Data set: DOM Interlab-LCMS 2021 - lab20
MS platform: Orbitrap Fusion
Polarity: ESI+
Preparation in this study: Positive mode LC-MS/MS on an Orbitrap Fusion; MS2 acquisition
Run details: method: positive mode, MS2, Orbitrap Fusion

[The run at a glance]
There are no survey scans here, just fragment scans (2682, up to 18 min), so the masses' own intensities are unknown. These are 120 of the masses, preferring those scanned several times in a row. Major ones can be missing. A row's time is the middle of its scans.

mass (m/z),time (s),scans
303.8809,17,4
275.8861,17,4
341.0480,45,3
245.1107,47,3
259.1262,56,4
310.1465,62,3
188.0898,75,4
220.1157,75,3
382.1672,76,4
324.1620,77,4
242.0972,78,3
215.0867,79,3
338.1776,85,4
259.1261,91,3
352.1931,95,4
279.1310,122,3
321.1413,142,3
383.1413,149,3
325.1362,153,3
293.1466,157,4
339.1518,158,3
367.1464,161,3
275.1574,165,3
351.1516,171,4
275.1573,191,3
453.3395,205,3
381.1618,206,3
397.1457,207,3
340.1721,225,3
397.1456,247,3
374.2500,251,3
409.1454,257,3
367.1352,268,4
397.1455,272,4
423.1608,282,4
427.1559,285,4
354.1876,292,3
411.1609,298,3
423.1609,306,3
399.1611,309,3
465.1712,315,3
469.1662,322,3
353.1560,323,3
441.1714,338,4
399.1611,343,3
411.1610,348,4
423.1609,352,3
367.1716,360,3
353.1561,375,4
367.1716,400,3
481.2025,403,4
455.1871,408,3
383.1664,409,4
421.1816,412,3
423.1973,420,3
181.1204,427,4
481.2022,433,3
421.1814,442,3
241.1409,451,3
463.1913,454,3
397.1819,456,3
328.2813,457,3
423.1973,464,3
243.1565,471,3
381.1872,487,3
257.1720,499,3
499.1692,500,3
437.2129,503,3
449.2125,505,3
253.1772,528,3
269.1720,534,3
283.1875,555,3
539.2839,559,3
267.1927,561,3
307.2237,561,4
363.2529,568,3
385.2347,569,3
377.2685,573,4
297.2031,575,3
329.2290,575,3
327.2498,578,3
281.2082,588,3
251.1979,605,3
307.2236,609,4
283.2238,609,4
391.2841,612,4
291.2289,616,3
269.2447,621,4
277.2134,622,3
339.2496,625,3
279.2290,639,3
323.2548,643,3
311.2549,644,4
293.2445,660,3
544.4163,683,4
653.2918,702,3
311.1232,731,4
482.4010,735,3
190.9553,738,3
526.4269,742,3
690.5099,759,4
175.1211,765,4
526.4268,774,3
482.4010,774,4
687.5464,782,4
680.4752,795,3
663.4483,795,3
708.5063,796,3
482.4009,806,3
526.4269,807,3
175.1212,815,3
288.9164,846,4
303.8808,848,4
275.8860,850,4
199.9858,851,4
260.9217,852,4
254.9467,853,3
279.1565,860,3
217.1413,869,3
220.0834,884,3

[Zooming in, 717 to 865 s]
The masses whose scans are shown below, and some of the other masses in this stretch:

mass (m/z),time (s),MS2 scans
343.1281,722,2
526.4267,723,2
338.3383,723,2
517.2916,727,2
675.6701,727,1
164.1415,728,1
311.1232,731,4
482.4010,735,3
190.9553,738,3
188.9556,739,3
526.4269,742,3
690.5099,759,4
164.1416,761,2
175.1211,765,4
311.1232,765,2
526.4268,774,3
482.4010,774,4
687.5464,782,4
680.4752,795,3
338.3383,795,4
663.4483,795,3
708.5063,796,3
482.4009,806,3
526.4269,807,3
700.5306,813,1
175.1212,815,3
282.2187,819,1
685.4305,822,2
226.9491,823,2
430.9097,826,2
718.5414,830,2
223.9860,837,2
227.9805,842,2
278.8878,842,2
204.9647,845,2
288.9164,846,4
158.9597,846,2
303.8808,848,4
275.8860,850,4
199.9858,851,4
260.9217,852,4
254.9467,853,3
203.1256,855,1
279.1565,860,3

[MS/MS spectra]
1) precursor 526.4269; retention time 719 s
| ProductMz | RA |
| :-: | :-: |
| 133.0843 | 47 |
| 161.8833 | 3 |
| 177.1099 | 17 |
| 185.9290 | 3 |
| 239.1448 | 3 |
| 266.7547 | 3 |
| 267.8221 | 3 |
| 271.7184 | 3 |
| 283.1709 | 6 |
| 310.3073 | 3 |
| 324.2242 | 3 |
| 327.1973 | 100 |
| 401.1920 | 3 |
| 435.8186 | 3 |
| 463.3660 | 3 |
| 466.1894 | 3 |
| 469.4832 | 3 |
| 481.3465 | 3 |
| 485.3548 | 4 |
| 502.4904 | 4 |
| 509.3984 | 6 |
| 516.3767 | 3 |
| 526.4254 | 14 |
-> C27H60NO8+; most likely C27H56O8 as [M+NH4]+. No structure assigned.
Assigned peaks:
  283.1709 C12H27O7+
  327.1973 C14H31O8+ (C13H29N lost)
  509.3984 C27H57O8+ (NH3 lost)
  526.4254 precursor

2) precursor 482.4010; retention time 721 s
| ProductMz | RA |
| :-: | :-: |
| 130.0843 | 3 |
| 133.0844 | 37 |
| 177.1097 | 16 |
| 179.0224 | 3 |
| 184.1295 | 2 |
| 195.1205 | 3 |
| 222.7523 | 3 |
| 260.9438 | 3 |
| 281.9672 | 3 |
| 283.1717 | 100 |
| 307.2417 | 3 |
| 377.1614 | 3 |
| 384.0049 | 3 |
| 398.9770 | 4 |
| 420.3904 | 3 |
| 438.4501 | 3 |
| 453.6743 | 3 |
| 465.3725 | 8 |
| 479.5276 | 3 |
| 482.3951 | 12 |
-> C25H56NO7+; most likely C25H52O7 as [M+NH4]+. No structure assigned.
Assigned peaks:
  283.1717 C12H27O7+ (C13H29N lost)
  465.3725 C25H53O7+ (NH3 lost)
  482.3951 precursor
Structure candidates for C25H52O7 [M+NH4]+, most likely first:
  CCCCCCCCCCCCCOCCOCCOCCOCCOCCOCCO, p=0.24
  CCCCCCCCCCCC(C)OCCOCCOCCOCCOCCOCCO (in silico), p=0.08
  other, p=0.68

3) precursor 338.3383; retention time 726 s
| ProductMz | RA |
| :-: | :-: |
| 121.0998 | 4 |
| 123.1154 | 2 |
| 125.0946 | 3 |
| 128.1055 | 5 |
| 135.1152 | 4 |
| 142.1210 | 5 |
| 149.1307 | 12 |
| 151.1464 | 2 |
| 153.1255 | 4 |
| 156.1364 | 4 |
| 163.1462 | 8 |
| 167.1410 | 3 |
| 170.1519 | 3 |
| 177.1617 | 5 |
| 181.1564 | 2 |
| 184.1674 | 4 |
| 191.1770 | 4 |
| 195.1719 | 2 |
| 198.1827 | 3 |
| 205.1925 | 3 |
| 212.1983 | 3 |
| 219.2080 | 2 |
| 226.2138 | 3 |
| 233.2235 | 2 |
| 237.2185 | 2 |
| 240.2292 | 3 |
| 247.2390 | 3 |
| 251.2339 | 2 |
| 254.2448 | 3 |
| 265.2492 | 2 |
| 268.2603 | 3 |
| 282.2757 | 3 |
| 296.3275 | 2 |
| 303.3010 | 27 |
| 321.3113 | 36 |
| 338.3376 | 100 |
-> The ion is C22H44NO+.
Assigned peaks:
  121.0998 C9H13+
  123.1154 C9H15+
  125.0946 C8H13O+
  128.1055 C7H14NO+
  135.1152 C10H15+
  142.1210 C8H16NO+ (C14H28 lost)
  149.1307 C11H17+
  151.1464 C11H19+ (C11H25NO lost)
  153.1255 C10H17O+ (C12H27N lost)
  156.1364 C9H18NO+ (C13H26 lost)
  163.1462 C12H19+
  167.1410 C11H19O+ (C11H25N lost)
  170.1519 C10H20NO+ (C12H24 lost)
  177.1617 C13H21+
  181.1564 C12H21O+ (C10H23N lost)
  184.1674 C11H22NO+ (C11H22 lost)
  195.1719 C13H23O+ (C9H21N lost)
  198.1827 C12H24NO+ (C10H20 lost)
  212.1983 C13H26NO+ (C9H18 lost)
  226.2138 C14H28NO+ (C8H16 lost)
  237.2185 C16H29O+ (C6H15N lost)
  240.2292 C15H30NO+ (C7H14 lost)
  251.2339 C17H31O+ (C5H13N lost)
  254.2448 C16H32NO+ (C6H12 lost)
  265.2492 C18H33O+ (C4H11N lost)
  268.2603 C17H34NO+ (C5H10 lost)
  282.2757 C18H36NO+ (C4H8 lost)
  296.3275 C20H42N+ (C2H2O lost)
  303.3010 C22H39+ (H2O + NH3 lost)
  321.3113 C22H41O+ (NH3 lost)
  338.3376 precursor

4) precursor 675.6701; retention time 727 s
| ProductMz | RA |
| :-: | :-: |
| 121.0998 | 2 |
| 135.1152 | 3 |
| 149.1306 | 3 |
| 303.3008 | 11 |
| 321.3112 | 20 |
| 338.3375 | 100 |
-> The ion is C44H87N2O2+.
Assigned peaks:
  303.3008 C22H39+
  321.3112 C22H41O+
  338.3375 C22H44NO+

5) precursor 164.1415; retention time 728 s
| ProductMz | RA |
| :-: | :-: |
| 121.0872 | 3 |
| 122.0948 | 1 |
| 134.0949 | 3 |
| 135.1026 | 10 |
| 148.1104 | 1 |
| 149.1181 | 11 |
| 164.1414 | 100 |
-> C11H18N+; most likely C11H17N as [M+H]+. No structure assigned.
Assigned peaks:
  121.0872 C8H11N+•
  122.0948 C8H12N+ (C3H6 lost)
  134.0949 C9H12N+ (C2H6 lost)
  135.1026 C9H13N+•
  148.1104 C10H14N+ (CH4 lost)
  149.1181 C10H15N+•
  164.1414 precursor

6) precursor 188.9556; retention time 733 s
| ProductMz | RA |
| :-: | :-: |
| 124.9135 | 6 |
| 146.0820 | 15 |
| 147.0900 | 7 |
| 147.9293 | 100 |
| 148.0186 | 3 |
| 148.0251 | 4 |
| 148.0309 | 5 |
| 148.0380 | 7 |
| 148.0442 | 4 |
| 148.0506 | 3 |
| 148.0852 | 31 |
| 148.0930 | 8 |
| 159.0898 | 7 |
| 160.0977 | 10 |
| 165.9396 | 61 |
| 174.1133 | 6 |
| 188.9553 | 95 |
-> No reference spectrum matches. No confident formula.

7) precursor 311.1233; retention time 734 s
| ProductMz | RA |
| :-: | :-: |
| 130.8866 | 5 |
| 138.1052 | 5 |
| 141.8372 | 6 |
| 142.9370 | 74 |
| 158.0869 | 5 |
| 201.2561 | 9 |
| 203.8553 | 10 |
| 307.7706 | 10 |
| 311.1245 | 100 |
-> Best ion formula, uncertain: C14H28ClOS2+.
Assigned peaks:
  142.9370 C2H4ClOS2+ (C12H24 lost)
  311.1245 precursor

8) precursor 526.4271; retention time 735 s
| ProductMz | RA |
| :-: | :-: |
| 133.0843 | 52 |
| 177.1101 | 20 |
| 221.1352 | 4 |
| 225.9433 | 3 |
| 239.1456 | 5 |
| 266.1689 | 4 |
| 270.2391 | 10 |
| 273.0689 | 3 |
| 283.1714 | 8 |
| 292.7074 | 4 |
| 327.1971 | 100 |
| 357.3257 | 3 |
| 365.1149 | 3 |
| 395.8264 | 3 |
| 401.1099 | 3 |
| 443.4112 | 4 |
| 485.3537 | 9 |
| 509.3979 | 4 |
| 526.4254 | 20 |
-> C27H60NO8+; most likely C27H56O8 as [M+NH4]+. No structure assigned.
Assigned peaks:
  239.1456 C10H23O6+
  270.2391 C16H32NO2+
  283.1714 C12H27O7+
  327.1971 C14H31O8+ (C13H29N lost)
  526.4254 precursor

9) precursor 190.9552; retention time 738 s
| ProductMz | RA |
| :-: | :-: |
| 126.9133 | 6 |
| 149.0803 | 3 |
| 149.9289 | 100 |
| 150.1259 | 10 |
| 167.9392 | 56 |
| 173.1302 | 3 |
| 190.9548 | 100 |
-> Likely inorganic or metal-containing ion.

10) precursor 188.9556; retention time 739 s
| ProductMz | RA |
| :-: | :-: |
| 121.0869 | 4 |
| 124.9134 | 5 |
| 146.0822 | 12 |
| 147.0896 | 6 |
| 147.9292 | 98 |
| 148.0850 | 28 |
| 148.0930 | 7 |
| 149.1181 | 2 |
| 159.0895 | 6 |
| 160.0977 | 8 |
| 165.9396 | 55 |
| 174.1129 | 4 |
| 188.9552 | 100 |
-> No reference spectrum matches. No confident formula.

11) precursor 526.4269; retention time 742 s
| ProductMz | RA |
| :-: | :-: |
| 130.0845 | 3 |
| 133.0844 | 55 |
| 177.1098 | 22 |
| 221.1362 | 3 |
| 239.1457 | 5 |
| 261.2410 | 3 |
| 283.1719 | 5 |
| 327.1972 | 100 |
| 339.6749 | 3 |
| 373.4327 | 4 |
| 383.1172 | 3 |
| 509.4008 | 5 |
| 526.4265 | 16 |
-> C27H60NO8+; most likely C27H56O8 as [M+NH4]+. No structure assigned.
Assigned peaks:
  239.1457 C10H23O6+
  283.1719 C12H27O7+
  327.1972 C14H31O8+ (C13H29N lost)
  526.4265 precursor

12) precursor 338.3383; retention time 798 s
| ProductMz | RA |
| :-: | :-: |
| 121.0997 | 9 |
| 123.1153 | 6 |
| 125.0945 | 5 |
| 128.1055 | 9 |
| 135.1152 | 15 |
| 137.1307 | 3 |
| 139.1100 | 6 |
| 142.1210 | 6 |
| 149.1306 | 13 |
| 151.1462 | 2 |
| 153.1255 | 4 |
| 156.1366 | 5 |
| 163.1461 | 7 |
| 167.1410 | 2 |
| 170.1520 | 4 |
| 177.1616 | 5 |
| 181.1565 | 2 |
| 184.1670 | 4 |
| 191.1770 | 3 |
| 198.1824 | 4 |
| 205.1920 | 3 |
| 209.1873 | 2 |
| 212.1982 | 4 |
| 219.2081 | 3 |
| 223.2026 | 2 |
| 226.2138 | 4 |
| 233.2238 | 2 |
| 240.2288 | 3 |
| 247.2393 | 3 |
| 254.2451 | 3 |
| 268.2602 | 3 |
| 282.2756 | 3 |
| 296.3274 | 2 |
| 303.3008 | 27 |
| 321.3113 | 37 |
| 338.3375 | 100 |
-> Tentatively the lipid FA 22:1 amide (C22H43NO, [M+H]+).
Assigned peaks:
  121.0997 C9H13+
  123.1153 C9H15+
  125.0945 C8H13O+
  128.1055 C7H14NO+
  135.1152 C10H15+
  137.1307 C10H17+
  139.1100 C9H15O+ (C13H29N lost)
  142.1210 C8H16NO+ (C14H28 lost)
  149.1306 C11H17+
  151.1462 C11H19+ (C11H25NO lost)
  153.1255 C10H17O+ (C12H27N lost)
  156.1366 C9H18NO+ (C13H26 lost)
  163.1461 C12H19+
  167.1410 C11H19O+ (C11H25N lost)
  170.1520 C10H20NO+ (C12H24 lost)
  177.1616 C13H21+
  181.1565 C12H21O+ (C10H23N lost)
  184.1670 C11H22NO+ (C11H22 lost)
  198.1824 C12H24NO+ (C10H20 lost)
  209.1873 C14H25O+ (C8H19N lost)
  212.1982 C13H26NO+ (C9H18 lost)
  223.2026 C15H27O+ (C7H17N lost)
  226.2138 C14H28NO+ (C8H16 lost)
  240.2288 C15H30NO+ (C7H14 lost)
  254.2451 C16H32NO+ (C6H12 lost)
  268.2602 C17H34NO+ (C5H10 lost)
  282.2756 C18H36NO+ (C4H8 lost)
  296.3274 C20H42N+ (C2H2O lost)
  303.3008 C22H39+ (H2O + NH3 lost)
  321.3113 C22H41O+ (NH3 lost)
  338.3375 precursor

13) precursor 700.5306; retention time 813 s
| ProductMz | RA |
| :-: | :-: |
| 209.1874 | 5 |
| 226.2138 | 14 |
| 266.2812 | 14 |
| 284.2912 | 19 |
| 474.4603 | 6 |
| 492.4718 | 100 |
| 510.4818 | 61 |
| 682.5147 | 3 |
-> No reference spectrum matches. Ranked ion formulas (unconfirmed): C39H74NO9+, score 0.17.

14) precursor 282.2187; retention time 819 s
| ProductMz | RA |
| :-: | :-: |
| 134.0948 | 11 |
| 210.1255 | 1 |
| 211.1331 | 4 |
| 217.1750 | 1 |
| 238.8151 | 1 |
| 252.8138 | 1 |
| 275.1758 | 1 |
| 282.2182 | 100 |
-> [M+H]+ of C20H27N; best candidate, uncertain: N-phenyl-4-(2,4,4-trimethylpentan-2-yl)aniline, CC(C)(C)CC(C)(C)c1ccc(Nc2ccccc2)cc1.
Assigned peaks:
  134.0948 C9H12N+ (C11H16 lost)
  210.1255 C15H16N+ (C5H12 lost)
  211.1331 C15H17N+•
  282.2182 precursor
Structure candidates for C20H27N [M+H]+, most likely first:
  N-phenyl-4-(2,4,4-trimethylpentan-2-yl)aniline, CC(C)(C)CC(C)(C)c1ccc(Nc2ccccc2)cc1, p=0.56
  DBDPA, CC(C)(C)c1ccc(Nc2ccc(C(C)(C)C)cc2)cc1, p=0.10
  4-(2-methylheptan-2-yl)-N-phenylaniline, CCCCCC(C)(C)c1ccc(Nc2ccccc2)cc1, p=0.06
  other, p=0.28

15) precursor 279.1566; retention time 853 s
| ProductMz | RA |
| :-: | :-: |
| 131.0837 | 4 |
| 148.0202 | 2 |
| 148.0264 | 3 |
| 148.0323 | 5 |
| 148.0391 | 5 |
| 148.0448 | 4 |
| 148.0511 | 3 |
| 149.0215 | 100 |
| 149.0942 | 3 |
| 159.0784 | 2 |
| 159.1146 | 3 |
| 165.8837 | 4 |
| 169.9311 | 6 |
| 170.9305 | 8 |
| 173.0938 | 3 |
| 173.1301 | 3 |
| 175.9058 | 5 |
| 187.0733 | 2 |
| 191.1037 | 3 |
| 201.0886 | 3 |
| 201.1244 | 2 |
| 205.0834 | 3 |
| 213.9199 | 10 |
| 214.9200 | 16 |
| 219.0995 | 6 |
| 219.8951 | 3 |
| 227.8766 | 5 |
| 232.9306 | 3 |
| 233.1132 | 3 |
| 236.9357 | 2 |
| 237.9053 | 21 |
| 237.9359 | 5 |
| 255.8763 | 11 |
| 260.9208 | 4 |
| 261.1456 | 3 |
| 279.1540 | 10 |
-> Tentatively Dibutyl phthalate, CCCCOC(=O)c1ccccc1C(=O)OCCCC or a related isomer (C16H22O4, [M+H]+).
Assigned peaks:
  149.0215 C8H5O3+ (C8H18O lost)
  219.0995 C13H15O3+ (C3H8O lost)
  279.1540 precursor
Structure candidates for C16H22O4 [M+H]+, most likely first:
  Dibutyl phthalate, CCCCOC(=O)c1ccccc1C(=O)OCCCC, p=0.24
  Diisobutyl phthalate, CC(C)COC(=O)c1ccccc1C(=O)OCC(C)C, p=0.03
  other, p=0.73

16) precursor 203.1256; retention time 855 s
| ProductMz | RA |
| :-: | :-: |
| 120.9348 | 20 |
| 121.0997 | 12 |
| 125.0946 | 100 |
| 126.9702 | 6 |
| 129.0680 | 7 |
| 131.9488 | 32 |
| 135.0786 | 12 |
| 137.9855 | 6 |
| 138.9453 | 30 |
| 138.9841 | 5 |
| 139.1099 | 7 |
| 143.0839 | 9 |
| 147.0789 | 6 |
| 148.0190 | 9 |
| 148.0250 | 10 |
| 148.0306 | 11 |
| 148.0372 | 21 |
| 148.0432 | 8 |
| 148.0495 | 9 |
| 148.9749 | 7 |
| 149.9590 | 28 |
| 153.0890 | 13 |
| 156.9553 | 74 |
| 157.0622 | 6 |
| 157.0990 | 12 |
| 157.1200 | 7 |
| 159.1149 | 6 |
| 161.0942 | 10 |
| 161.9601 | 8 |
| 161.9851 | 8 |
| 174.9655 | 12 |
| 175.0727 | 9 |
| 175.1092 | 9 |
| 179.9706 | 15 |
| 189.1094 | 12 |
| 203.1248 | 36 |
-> Tentatively Sebacic acid, O=C(O)CCCCCCCCC(=O)O or a related isomer (C10H18O4, [M+H]+). Some main peaks are unassigned, so the spectrum may be mixed.

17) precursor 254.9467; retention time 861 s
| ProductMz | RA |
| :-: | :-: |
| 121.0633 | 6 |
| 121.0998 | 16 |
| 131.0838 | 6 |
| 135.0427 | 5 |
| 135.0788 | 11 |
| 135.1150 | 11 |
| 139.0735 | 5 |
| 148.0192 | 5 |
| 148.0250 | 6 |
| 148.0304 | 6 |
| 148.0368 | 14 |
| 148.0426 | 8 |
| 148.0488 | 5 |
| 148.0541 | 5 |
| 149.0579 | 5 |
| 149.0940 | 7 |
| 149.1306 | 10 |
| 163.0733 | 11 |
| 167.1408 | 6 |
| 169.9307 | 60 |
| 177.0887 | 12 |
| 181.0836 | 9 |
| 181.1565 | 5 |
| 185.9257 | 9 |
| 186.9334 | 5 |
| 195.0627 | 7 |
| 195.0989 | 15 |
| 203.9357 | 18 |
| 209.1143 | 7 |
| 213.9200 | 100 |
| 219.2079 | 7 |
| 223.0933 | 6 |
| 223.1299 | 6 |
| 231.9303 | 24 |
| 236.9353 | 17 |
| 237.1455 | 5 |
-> Likely iron adduct ion: FeC4H9NO6S+.

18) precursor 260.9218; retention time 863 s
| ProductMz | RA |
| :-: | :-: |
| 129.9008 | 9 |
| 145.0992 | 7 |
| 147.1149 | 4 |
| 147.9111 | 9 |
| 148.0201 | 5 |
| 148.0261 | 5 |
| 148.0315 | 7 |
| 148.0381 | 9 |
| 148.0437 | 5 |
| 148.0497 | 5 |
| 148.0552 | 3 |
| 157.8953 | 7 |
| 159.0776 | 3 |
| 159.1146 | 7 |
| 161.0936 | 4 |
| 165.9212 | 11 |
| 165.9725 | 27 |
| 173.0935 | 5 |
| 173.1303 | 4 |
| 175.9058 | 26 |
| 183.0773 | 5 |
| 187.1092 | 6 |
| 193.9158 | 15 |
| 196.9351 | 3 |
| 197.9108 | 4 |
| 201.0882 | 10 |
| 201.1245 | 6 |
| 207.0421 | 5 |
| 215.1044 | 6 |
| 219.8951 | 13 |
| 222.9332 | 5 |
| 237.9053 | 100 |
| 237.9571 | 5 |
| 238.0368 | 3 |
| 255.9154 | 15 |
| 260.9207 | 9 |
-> Likely inorganic or metal-containing ion.

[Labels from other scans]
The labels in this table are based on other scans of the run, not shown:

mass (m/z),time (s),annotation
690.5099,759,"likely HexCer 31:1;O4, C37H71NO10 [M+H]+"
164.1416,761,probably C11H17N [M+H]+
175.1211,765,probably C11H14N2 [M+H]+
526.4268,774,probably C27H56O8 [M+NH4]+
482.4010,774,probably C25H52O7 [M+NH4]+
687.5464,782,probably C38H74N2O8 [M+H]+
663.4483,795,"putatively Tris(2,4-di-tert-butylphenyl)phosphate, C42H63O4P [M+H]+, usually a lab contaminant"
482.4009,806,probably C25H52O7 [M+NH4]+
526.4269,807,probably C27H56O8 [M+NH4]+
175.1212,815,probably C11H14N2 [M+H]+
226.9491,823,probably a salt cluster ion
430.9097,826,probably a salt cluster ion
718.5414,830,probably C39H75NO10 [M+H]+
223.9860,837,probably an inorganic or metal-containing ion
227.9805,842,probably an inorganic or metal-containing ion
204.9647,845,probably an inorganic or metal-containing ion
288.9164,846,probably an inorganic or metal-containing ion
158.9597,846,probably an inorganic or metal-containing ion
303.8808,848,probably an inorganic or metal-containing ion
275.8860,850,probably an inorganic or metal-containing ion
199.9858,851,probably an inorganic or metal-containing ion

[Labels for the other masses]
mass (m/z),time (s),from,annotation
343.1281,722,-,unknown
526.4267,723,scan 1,probably C27H56O8 [M+NH4]+
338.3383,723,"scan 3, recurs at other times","C22H44NO+ (perhaps background, or a peak's tail)"
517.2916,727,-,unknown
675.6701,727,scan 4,C44H87N2O2+
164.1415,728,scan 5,probably C11H17N [M+H]+
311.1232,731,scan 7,tentatively C14H28ClOS2+
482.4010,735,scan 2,probably C25H52O7 [M+NH4]+
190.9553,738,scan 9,probably an inorganic or metal-containing ion
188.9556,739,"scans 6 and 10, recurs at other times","unknown (perhaps background, or a peak's tail)"
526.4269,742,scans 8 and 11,probably C27H56O8 [M+NH4]+
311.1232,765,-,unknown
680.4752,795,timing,"probably [M+NH4]+ of the molecule that gives 663.4483 (putatively Tris(2,4-di-tert-butylphenyl)phosphate), usually a lab contaminant"
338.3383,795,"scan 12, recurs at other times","tentatively FA 22:1 amide, C22H43NO [M+H]+, usually a lab contaminant (perhaps background, or a peak's tail)"
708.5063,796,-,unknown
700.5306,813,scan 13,unknown
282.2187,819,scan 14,"tentatively N-phenyl-4-(2,4,4-trimethylpentan-2-yl)aniline, C20H27N [M+H]+, usually a lab contaminant"
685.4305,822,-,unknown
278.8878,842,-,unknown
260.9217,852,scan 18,probably an inorganic or metal-containing ion
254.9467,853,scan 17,probably an iron adduct ion
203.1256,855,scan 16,"tentatively Sebacic acid or an isomer, C10H18O4 [M+H]+ (the spectrum may be mixed)"
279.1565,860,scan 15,"tentatively Dibutyl phthalate or an isomer, C16H22O4 [M+H]+, usually a lab contaminant"

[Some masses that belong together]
- At 795 s, 2 masses probably come from one molecule, putatively Tris(2,4-di-tert-butylphenyl)phosphate (C42H63O4P), usually a lab contaminant: 663.4483 [M+H]+ and 680.4752 [M+NH4]+.